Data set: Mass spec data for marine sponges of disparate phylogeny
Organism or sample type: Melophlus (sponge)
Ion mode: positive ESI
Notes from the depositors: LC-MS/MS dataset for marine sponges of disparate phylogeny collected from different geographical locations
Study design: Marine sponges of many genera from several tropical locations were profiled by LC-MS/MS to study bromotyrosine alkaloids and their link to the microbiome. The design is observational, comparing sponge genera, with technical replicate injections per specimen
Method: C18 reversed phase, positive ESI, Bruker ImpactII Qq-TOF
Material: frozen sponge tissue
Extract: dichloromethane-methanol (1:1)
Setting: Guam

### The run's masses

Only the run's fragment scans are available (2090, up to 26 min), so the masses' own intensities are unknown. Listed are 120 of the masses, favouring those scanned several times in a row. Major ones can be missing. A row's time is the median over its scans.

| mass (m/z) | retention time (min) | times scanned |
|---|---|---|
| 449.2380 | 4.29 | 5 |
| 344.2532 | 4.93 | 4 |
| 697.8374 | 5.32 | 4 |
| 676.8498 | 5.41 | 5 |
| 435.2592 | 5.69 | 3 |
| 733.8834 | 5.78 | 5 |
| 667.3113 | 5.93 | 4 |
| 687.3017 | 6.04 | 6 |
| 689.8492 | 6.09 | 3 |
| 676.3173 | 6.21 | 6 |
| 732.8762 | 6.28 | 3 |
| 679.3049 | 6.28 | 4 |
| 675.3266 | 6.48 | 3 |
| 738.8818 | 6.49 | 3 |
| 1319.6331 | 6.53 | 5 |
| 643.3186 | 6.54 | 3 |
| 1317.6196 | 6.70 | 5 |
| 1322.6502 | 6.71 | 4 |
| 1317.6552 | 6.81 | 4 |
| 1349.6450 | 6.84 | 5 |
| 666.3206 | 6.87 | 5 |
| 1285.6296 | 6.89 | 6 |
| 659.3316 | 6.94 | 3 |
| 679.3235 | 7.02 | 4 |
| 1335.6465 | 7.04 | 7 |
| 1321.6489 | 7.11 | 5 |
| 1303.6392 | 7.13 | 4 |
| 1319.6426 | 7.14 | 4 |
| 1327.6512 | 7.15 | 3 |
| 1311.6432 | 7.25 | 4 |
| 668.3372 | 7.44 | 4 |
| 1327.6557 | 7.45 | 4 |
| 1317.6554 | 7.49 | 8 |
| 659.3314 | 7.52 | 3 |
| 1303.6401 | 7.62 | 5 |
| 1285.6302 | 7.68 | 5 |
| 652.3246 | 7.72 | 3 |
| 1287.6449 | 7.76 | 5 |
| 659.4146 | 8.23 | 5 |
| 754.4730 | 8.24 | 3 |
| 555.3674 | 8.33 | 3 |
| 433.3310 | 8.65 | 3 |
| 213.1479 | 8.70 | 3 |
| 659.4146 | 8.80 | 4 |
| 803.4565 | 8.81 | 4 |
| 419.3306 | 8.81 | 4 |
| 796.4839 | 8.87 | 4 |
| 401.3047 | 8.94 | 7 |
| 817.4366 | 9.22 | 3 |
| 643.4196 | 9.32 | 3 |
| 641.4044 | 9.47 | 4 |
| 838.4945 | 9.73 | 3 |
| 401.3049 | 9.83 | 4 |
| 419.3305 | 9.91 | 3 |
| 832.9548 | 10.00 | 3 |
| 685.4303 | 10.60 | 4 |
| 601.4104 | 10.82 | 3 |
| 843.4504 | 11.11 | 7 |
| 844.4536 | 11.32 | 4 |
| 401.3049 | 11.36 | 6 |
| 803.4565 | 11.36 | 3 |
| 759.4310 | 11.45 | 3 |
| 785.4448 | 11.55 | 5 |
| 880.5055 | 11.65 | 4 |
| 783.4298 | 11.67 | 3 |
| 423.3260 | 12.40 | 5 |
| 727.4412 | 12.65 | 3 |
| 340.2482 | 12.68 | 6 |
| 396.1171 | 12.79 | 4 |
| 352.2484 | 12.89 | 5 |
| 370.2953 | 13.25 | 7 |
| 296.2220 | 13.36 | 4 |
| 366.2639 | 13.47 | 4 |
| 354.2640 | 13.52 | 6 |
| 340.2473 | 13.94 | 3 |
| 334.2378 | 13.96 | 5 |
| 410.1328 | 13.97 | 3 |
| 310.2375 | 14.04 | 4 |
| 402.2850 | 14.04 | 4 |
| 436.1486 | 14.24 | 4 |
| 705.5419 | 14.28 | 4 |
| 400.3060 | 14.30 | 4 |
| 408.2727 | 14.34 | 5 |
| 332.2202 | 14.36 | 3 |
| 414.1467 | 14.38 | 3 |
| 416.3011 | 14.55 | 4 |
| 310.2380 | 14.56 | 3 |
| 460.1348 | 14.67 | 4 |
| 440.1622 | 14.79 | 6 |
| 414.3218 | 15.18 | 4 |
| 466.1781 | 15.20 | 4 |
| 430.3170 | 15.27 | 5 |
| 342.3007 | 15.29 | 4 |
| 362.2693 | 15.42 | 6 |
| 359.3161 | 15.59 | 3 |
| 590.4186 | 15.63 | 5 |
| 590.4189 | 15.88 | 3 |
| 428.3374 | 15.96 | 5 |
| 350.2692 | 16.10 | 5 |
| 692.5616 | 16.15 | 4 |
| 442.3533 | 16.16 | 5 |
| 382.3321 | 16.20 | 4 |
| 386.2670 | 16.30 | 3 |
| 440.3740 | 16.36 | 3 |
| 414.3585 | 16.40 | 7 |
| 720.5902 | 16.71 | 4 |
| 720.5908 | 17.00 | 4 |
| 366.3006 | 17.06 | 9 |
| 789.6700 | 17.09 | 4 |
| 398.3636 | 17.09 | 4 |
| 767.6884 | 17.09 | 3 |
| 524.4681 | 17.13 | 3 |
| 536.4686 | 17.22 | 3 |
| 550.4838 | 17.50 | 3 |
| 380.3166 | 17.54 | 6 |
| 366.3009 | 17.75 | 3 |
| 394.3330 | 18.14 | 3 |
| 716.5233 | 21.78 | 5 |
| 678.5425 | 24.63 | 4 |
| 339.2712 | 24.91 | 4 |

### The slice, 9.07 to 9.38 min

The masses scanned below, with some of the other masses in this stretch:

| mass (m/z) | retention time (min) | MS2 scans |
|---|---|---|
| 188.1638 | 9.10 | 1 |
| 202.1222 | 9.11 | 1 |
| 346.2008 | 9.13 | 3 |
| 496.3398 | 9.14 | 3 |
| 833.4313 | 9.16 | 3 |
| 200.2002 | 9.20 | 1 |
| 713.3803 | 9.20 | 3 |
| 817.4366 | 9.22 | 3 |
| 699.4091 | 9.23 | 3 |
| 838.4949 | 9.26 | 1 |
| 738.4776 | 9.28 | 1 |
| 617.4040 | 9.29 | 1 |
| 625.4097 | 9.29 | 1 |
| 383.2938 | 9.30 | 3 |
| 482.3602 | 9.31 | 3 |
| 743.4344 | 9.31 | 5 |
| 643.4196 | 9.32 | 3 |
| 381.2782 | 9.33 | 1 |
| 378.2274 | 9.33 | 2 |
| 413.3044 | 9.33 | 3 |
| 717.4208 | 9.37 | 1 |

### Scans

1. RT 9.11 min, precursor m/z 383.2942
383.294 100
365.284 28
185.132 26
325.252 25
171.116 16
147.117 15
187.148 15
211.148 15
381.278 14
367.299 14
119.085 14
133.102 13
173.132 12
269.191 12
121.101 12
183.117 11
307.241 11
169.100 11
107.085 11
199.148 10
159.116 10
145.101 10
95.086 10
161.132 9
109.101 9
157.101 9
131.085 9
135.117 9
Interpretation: The ion is C26H39O2+.
Assigned peaks:
- 383.294 C26H39O2+ precursor
- 365.284 C26H37O+
- 325.252 C23H33O+
- 307.241 C23H31+
- 269.191 C19H25O+
- 211.148 C16H19+
- 199.148 C15H19+
- 187.148 C14H19+
- 185.132 C14H17+
- 183.117 C14H15+
- 173.132 C13H17+
- 171.116 C13H15+
- 169.100 C13H13+
- 161.132 C12H17+
- 159.116 C12H15+
- 157.101 C12H13+
- 147.117 C11H15+
- 145.101 C11H13+
- 135.117 C10H15+
- 133.102 C10H13+
- 131.085 C10H11+
- 121.101 C9H13+
- 119.085 C9H11+
- 109.101 C8H13+
- 107.085 C8H11+
- 95.086 C7H11+

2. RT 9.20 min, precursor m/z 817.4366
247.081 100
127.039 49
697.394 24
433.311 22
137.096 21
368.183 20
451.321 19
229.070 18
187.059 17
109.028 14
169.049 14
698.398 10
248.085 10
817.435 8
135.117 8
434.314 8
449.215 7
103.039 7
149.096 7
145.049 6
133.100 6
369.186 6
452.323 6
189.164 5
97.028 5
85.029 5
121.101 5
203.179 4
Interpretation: Tentative composition C44H65O14+.
Assigned peaks:
- 817.435 C44H65O14+ precursor
- 697.394 C40H57O10+
- 247.081 C10H15O7+
- 229.070 C10H13O6+
- 203.179 C15H23+
- 189.164 C14H21+
- 187.059 C8H11O5+
- 169.049 C8H9O4+
- 149.096 C10H13O+
- 145.049 C6H9O4+
- 137.096 C9H13O+
- 135.117 C10H15+
- 133.100 C10H13+
- 127.039 C6H7O3+
- 121.101 C9H13+
- 109.028 C6H5O2+
- 103.039 C4H7O3+
- 97.028 C5H5O2+
- 85.029 C4H5O2+

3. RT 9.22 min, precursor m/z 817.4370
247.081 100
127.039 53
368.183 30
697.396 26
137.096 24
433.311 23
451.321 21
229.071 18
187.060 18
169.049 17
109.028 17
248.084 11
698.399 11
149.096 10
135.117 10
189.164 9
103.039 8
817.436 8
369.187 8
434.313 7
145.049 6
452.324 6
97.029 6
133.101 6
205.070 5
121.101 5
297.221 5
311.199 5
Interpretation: Tentative composition C44H65O14+.
Assigned peaks:
- 817.436 C44H65O14+ precursor
- 697.396 C40H57O10+
- 433.311 C30H41O2+
- 311.199 C21H27O2+
- 297.221 C21H29O+
- 247.081 C10H15O7+
- 229.071 C10H13O6+
- 205.070 C8H13O6+
- 189.164 C14H21+
- 187.060 C8H11O5+
- 169.049 C8H9O4+
- 149.096 C10H13O+
- 145.049 C6H9O4+
- 137.096 C9H13O+
- 135.117 C10H15+
- 133.101 C10H13+
- 127.039 C6H7O3+
- 121.101 C9H13+
- 109.028 C6H5O2+
- 103.039 C4H7O3+
- 97.029 C5H5O2+

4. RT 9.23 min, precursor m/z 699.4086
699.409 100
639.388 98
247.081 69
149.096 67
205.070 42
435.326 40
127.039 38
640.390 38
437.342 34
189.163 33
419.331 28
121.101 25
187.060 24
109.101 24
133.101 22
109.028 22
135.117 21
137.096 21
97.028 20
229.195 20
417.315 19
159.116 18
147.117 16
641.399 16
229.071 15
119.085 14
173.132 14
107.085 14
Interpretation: Tentative composition C40H59O10+. This ion alone may not settle the call.
Assigned peaks:
- 699.409 C40H59O10+ precursor
- 641.399 C38H57O8+
- 639.388 C38H55O8+
- 437.342 C30H45O2+
- 435.326 C30H43O2+
- 419.331 C30H43O+
- 417.315 C30H41O+
- 247.081 C10H15O7+
- 229.195 C17H25+
- 229.071 C10H13O6+
- 205.070 C8H13O6+
- 189.163 C14H21+
- 187.060 C8H11O5+
- 173.132 C13H17+
- 159.116 C12H15+
- 149.096 C10H13O+
- 147.117 C11H15+
- 137.096 C9H13O+
- 135.117 C10H15+
- 133.101 C10H13+
- 127.039 C6H7O3+
- 121.101 C9H13+
- 119.085 C9H11+
- 109.101 C8H13+
- 109.028 C6H5O2+
- 107.085 C8H11+
- 97.028 C5H5O2+

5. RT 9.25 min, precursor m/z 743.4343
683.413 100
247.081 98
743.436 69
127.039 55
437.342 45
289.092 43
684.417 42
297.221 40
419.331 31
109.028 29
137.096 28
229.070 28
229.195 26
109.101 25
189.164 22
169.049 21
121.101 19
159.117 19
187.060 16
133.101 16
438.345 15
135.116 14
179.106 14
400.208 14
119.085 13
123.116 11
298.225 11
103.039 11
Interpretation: The ion is C42H63O11+.
Assigned peaks:
- 743.436 C42H63O11+ precursor
- 683.413 C40H59O9+
- 419.331 C30H43O+
- 297.221 C21H29O+
- 289.092 C12H17O8+
- 247.081 C10H15O7+
- 229.195 C17H25+
- 229.070 C10H13O6+
- 189.164 C14H21+
- 187.060 C8H11O5+
- 179.106 C11H15O2+
- 169.049 C8H9O4+
- 159.117 C12H15+
- 137.096 C9H13O+
- 135.116 C10H15+
- 133.101 C10H13+
- 127.039 C6H7O3+
- 123.116 C9H15+
- 121.101 C9H13+
- 119.085 C9H11+
- 109.101 C8H13+
- 109.028 C6H5O2+
- 103.039 C4H7O3+

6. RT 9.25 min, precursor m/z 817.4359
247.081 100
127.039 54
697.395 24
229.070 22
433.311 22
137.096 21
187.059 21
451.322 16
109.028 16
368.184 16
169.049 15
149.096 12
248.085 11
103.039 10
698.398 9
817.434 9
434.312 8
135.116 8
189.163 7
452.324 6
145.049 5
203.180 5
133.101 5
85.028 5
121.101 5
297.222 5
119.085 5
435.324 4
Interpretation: Tentative composition C44H65O14+.
Assigned peaks:
- 817.434 C44H65O14+ precursor
- 697.395 C40H57O10+
- 435.324 C30H43O2+
- 297.222 C21H29O+
- 247.081 C10H15O7+
- 229.070 C10H13O6+
- 203.180 C15H23+
- 189.163 C14H21+
- 187.059 C8H11O5+
- 169.049 C8H9O4+
- 149.096 C10H13O+
- 145.049 C6H9O4+
- 137.096 C9H13O+
- 135.116 C10H15+
- 133.101 C10H13+
- 127.039 C6H7O3+
- 121.101 C9H13+
- 119.085 C9H11+
- 109.028 C6H5O2+
- 103.039 C4H7O3+
- 85.028 C4H5O2+

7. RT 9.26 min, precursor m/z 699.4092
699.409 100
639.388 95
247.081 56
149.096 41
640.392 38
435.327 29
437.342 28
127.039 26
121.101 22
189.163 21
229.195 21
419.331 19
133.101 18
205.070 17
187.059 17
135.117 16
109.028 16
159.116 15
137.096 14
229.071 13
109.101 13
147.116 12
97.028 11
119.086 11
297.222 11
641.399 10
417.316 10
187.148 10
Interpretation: Tentative composition C40H59O10+. This ion alone may not settle the call.
Assigned peaks:
- 699.409 C40H59O10+ precursor
- 641.399 C38H57O8+
- 639.388 C38H55O8+
- 437.342 C30H45O2+
- 419.331 C30H43O+
- 297.222 C21H29O+
- 247.081 C10H15O7+
- 229.195 C17H25+
- 229.071 C10H13O6+
- 205.070 C8H13O6+
- 189.163 C14H21+
- 187.148 C14H19+
- 187.059 C8H11O5+
- 159.116 C12H15+
- 149.096 C10H13O+
- 147.116 C11H15+
- 137.096 C9H13O+
- 135.117 C10H15+
- 133.101 C10H13+
- 127.039 C6H7O3+
- 121.101 C9H13+
- 119.086 C9H11+
- 109.101 C8H13+
- 109.028 C6H5O2+
- 97.028 C5H5O2+

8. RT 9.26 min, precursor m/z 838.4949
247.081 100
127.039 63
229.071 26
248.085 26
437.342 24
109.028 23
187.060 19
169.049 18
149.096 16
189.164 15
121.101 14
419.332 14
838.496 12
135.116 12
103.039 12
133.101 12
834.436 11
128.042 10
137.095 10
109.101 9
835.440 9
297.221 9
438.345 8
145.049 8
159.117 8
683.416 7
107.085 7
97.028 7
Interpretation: Ion C44H72NO14+, likely [M+NH4]+ of C44H68O14; structure open.
Assigned peaks:
- 838.496 C44H72NO14+ precursor
- 683.416 C33H63O14+
- 297.221 C21H29O+
- 247.081 C10H15O7+
- 229.071 C10H13O6+
- 189.164 C14H21+
- 187.060 C8H11O5+
- 169.049 C8H9O4+
- 159.117 C12H15+
- 149.096 C10H13O+
- 145.049 C6H9O4+
- 137.095 C9H13O+
- 135.116 C10H15+
- 133.101 C10H13+
- 127.039 C6H7O3+
- 121.101 C9H13+
- 109.101 C8H13+
- 109.028 C6H5O2+
- 107.085 C8H11+
- 103.039 C4H7O3+
- 97.028 C5H5O2+

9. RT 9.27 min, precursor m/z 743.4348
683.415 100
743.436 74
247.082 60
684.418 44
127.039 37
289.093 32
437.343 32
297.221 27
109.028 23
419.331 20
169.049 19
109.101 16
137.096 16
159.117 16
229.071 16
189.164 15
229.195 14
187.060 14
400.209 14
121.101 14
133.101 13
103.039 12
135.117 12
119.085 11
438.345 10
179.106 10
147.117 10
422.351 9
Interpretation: Tentative composition C42H63O11+. This scan alone may not settle the call.
Assigned peaks:
- 743.436 C42H63O11+ precursor
- 683.415 C40H59O9+
- 419.331 C30H43O+
- 297.221 C21H29O+
- 289.093 C12H17O8+
- 247.082 C10H15O7+
- 229.195 C17H25+
- 229.071 C10H13O6+
- 189.164 C14H21+
- 187.060 C8H11O5+
- 179.106 C11H15O2+
- 169.049 C8H9O4+
- 159.117 C12H15+
- 147.117 C11H15+
- 137.096 C9H13O+
- 135.117 C10H15+
- 133.101 C10H13+
- 127.039 C6H7O3+
- 121.101 C9H13+
- 119.085 C9H11+
- 109.101 C8H13+
- 109.028 C6H5O2+
- 103.039 C4H7O3+

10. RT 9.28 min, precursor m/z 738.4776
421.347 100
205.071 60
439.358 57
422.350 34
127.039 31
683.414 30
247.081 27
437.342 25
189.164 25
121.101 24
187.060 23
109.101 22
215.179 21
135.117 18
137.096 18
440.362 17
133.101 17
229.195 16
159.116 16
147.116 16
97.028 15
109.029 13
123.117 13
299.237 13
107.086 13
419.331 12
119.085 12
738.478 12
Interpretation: The ion is C40H68NO11+.
Assigned peaks:
- 738.478 C40H68NO11+ precursor
- 439.358 C30H47O2+
- 299.237 C21H31O+
- 247.081 C10H15O7+
- 229.195 C17H25+
- 215.179 C16H23+
- 205.071 C8H13O6+
- 189.164 C14H21+
- 187.060 C8H11O5+
- 159.116 C12H15+
- 147.116 C11H15+
- 137.096 C9H13O+
- 135.117 C10H15+
- 133.101 C10H13+
- 127.039 C6H7O3+
- 123.117 C9H15+
- 121.101 C9H13+
- 119.085 C9H11+
- 109.101 C8H13+
- 109.029 C6H5O2+
- 107.086 C8H11+
- 97.028 C5H5O2+

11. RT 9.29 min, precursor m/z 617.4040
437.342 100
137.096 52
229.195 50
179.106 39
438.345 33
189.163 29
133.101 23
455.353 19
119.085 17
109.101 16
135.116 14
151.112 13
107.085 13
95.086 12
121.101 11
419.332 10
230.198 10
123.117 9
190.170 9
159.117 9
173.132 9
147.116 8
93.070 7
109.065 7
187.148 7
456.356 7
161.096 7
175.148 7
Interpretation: Tentative composition C36H57O8+.
Assigned peaks:
- 455.353 C30H47O3+
- 437.342 C30H45O2+
- 419.332 C30H43O+
- 229.195 C17H25+
- 189.163 C14H21+
- 187.148 C14H19+
- 179.106 C11H15O2+
- 175.148 C13H19+
- 173.132 C13H17+
- 161.096 C11H13O+
- 159.117 C12H15+
- 151.112 C10H15O+
- 147.116 C11H15+
- 137.096 C9H13O+
- 135.116 C10H15+
- 133.101 C10H13+
- 123.117 C9H15+
- 121.101 C9H13+
- 119.085 C9H11+
- 109.101 C8H13+
- 109.065 C7H9O+
- 107.085 C8H11+
- 95.086 C7H11+
- 93.070 C7H9+

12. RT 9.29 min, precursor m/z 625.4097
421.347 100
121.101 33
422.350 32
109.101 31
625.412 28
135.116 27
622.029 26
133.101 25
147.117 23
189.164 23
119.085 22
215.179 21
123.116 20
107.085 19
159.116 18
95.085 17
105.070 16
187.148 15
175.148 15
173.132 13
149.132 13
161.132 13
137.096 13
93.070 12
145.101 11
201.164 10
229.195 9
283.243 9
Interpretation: Tentative composition C38H57O7+.
Assigned peaks:
- 625.412 C38H57O7+ precursor
- 421.347 C30H45O+
- 283.243 C21H31+
- 229.195 C17H25+
- 215.179 C16H23+
- 201.164 C15H21+
- 189.164 C14H21+
- 187.148 C14H19+
- 175.148 C13H19+
- 173.132 C13H17+
- 161.132 C12H17+
- 159.116 C12H15+
- 149.132 C11H17+
- 147.117 C11H15+
- 145.101 C11H13+
- 137.096 C9H13O+
- 135.116 C10H15+
- 133.101 C10H13+
- 123.116 C9H15+
- 121.101 C9H13+
- 119.085 C9H11+
- 109.101 C8H13+
- 107.085 C8H11+
- 105.070 C8H9+
- 95.085 C7H11+
- 93.070 C7H9+

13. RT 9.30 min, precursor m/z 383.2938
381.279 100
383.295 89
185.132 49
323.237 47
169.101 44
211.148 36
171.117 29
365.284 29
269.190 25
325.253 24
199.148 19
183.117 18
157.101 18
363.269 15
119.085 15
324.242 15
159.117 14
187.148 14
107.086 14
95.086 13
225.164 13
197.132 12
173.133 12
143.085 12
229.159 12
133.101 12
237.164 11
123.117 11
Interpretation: The ion is C26H39O2+.
Assigned peaks:
- 383.295 C26H39O2+ precursor
- 365.284 C26H37O+
- 325.253 C23H33O+
- 323.237 C23H31O+
- 269.190 C19H25O+
- 237.164 C18H21+
- 229.159 C16H21O+
- 225.164 C17H21+
- 211.148 C16H19+
- 199.148 C15H19+
- 197.132 C15H17+
- 187.148 C14H19+
- 185.132 C14H17+
- 183.117 C14H15+
- 173.133 C13H17+
- 171.117 C13H15+
- 169.101 C13H13+
- 159.117 C12H15+
- 157.101 C12H13+
- 143.085 C11H11+
- 133.101 C10H13+
- 123.117 C9H15+
- 119.085 C9H11+
- 107.086 C8H11+
- 95.086 C7H11+

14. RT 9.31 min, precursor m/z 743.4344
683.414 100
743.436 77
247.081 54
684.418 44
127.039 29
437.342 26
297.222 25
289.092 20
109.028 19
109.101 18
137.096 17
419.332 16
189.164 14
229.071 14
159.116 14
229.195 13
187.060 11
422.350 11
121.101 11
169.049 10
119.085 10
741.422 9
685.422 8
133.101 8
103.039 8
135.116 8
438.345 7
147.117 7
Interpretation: Tentative composition C42H63O11+. This scan alone may not settle the call.
Assigned peaks:
- 743.436 C42H63O11+ precursor
- 683.414 C40H59O9+
- 437.342 C30H45O2+
- 419.332 C30H43O+
- 297.222 C21H29O+
- 289.092 C12H17O8+
- 247.081 C10H15O7+
- 229.195 C17H25+
- 229.071 C10H13O6+
- 189.164 C14H21+
- 187.060 C8H11O5+
- 169.049 C8H9O4+
- 159.116 C12H15+
- 147.117 C11H15+
- 137.096 C9H13O+
- 135.116 C10H15+
- 133.101 C10H13+
- 127.039 C6H7O3+
- 121.101 C9H13+
- 119.085 C9H11+
- 109.101 C8H13+
- 109.028 C6H5O2+
- 103.039 C4H7O3+

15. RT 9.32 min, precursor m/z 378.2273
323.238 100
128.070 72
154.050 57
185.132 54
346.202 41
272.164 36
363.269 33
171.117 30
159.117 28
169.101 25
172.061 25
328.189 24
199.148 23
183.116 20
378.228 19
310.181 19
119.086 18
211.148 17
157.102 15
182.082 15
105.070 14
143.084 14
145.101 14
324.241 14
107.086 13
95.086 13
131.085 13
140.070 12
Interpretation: Ion C21H32NO5+, likely [M+H]+ of C21H31NO5; structure open.
Assigned peaks:
- 378.228 C21H32NO5+ precursor
- 346.202 C20H28NO4+
- 328.189 C20H26NO3+
- 310.181 C20H24NO2+
- 272.164 C17H22NO2+
- 211.148 C16H19+
- 199.148 C15H19+
- 185.132 C14H17+
- 183.116 C14H15+
- 182.082 C9H12NO3+
- 172.061 C7H10NO4+
- 171.117 C13H15+
- 169.101 C13H13+
- 159.117 C12H15+
- 157.102 C12H13+
- 154.050 C7H8NO3+
- 145.101 C11H13+
- 143.084 C11H11+
- 140.070 C7H10NO2+
- 131.085 C10H11+
- 128.070 C6H10NO2+
- 119.086 C9H11+
- 107.086 C8H11+
- 105.070 C8H9+
- 95.086 C7H11+

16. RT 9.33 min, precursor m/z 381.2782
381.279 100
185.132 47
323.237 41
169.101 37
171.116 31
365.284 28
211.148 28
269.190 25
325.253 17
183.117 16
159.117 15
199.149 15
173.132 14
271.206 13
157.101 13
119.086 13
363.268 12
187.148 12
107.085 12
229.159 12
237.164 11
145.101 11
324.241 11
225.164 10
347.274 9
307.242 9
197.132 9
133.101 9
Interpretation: Tentative composition C26H37O2+.
Assigned peaks:
- 381.279 C26H37O2+ precursor
- 363.268 C26H35O+
- 325.253 C23H33O+
- 323.237 C23H31O+
- 307.242 C23H31+
- 271.206 C19H27O+
- 269.190 C19H25O+
- 237.164 C18H21+
- 229.159 C16H21O+
- 225.164 C17H21+
- 211.148 C16H19+
- 199.149 C15H19+
- 197.132 C15H17+
- 187.148 C14H19+
- 185.132 C14H17+
- 183.117 C14H15+
- 173.132 C13H17+
- 171.116 C13H15+
- 169.101 C13H13+
- 159.117 C12H15+
- 157.101 C12H13+
- 145.101 C11H13+
- 133.101 C10H13+
- 119.086 C9H11+
- 107.085 C8H11+

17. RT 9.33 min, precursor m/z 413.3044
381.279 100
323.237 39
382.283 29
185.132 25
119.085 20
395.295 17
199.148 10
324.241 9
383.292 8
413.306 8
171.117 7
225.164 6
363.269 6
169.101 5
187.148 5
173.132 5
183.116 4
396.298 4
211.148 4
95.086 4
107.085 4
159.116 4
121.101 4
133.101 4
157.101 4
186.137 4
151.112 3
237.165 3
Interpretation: The ion is C27H41O3+.
Assigned peaks:
- 413.306 C27H41O3+ precursor
- 395.295 C27H39O2+
- 383.292 C26H39O2+
- 381.279 C26H37O2+
- 363.269 C26H35O+
- 323.237 C23H31O+
- 225.164 C17H21+
- 211.148 C16H19+
- 199.148 C15H19+
- 187.148 C14H19+
- 185.132 C14H17+
- 183.116 C14H15+
- 173.132 C13H17+
- 171.117 C13H15+
- 169.101 C13H13+
- 159.116 C12H15+
- 133.101 C10H13+
- 121.101 C9H13+
- 119.085 C9H11+
- 107.085 C8H11+
- 95.086 C7H11+

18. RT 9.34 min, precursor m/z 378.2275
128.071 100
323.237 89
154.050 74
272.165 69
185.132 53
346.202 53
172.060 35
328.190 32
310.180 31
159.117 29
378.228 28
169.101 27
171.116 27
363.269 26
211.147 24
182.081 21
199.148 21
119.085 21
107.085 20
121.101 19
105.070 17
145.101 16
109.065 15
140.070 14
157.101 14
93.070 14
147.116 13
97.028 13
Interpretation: Ion C21H32NO5+, likely [M+H]+ of C21H31NO5; structure open.
Assigned peaks:
- 378.228 C21H32NO5+ precursor
- 346.202 C20H28NO4+
- 328.190 C20H26NO3+
- 310.180 C20H24NO2+
- 272.165 C17H22NO2+
- 211.147 C16H19+
- 199.148 C15H19+
- 185.132 C14H17+
- 182.081 C9H12NO3+
- 172.060 C7H10NO4+
- 171.116 C13H15+
- 169.101 C13H13+
- 159.117 C12H15+
- 157.101 C12H13+
- 154.050 C7H8NO3+
- 147.116 C11H15+
- 145.101 C11H13+
- 140.070 C7H10NO2+
- 128.071 C6H10NO2+
- 121.101 C9H13+
- 119.085 C9H11+
- 109.065 C7H9O+
- 107.085 C8H11+
- 105.070 C8H9+
- 97.028 C5H5O2+
- 93.070 C7H9+

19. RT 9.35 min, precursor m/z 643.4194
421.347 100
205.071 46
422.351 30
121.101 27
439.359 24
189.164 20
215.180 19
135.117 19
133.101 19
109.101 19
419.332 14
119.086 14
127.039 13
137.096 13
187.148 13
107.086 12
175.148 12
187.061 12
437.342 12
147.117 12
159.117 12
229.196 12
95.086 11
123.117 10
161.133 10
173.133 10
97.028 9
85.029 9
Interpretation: The ion is C38H59O8+.
Assigned peaks:
- 439.359 C30H47O2+
- 229.196 C17H25+
- 215.180 C16H23+
- 205.071 C8H13O6+
- 189.164 C14H21+
- 187.148 C14H19+
- 187.061 C8H11O5+
- 175.148 C13H19+
- 173.133 C13H17+
- 161.133 C12H17+
- 159.117 C12H15+
- 147.117 C11H15+
- 137.096 C9H13O+
- 135.117 C10H15+
- 133.101 C10H13+
- 127.039 C6H7O3+
- 123.117 C9H15+
- 121.101 C9H13+
- 119.086 C9H11+
- 109.101 C8H13+
- 107.086 C8H11+
- 97.028 C5H5O2+
- 95.086 C7H11+
- 85.029 C4H5O2+

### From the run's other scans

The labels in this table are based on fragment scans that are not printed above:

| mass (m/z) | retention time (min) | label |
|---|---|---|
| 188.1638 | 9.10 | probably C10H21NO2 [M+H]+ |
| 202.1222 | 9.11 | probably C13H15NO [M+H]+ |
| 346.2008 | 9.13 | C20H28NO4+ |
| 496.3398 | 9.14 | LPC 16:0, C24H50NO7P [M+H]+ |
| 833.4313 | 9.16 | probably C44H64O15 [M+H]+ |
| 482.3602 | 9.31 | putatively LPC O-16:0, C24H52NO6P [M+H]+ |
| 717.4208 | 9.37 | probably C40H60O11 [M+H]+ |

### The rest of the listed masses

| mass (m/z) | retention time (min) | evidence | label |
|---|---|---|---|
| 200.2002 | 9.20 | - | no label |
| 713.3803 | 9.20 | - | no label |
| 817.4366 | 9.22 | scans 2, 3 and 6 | tentatively C44H65O14+ |
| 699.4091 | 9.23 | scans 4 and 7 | tentatively C40H59O10+ |
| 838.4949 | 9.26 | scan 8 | probably C44H68O14 [M+NH4]+ |
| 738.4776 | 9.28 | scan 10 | C40H68NO11+ |
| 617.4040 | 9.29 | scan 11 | tentatively C36H57O8+ |
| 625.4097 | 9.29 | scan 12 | tentatively C38H57O7+ |
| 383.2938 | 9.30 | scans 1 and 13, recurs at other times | C26H39O2+ (perhaps background, or a peak's tail) |
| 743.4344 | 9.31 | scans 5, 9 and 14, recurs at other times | C42H63O11+ (perhaps background, or a peak's tail) |
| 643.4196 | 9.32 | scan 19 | C38H59O8+ |
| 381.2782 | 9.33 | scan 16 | tentatively C26H37O2+ |
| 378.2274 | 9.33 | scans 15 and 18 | probably C21H31NO5 [M+H]+ |
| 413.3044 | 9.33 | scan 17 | C27H41O3+ |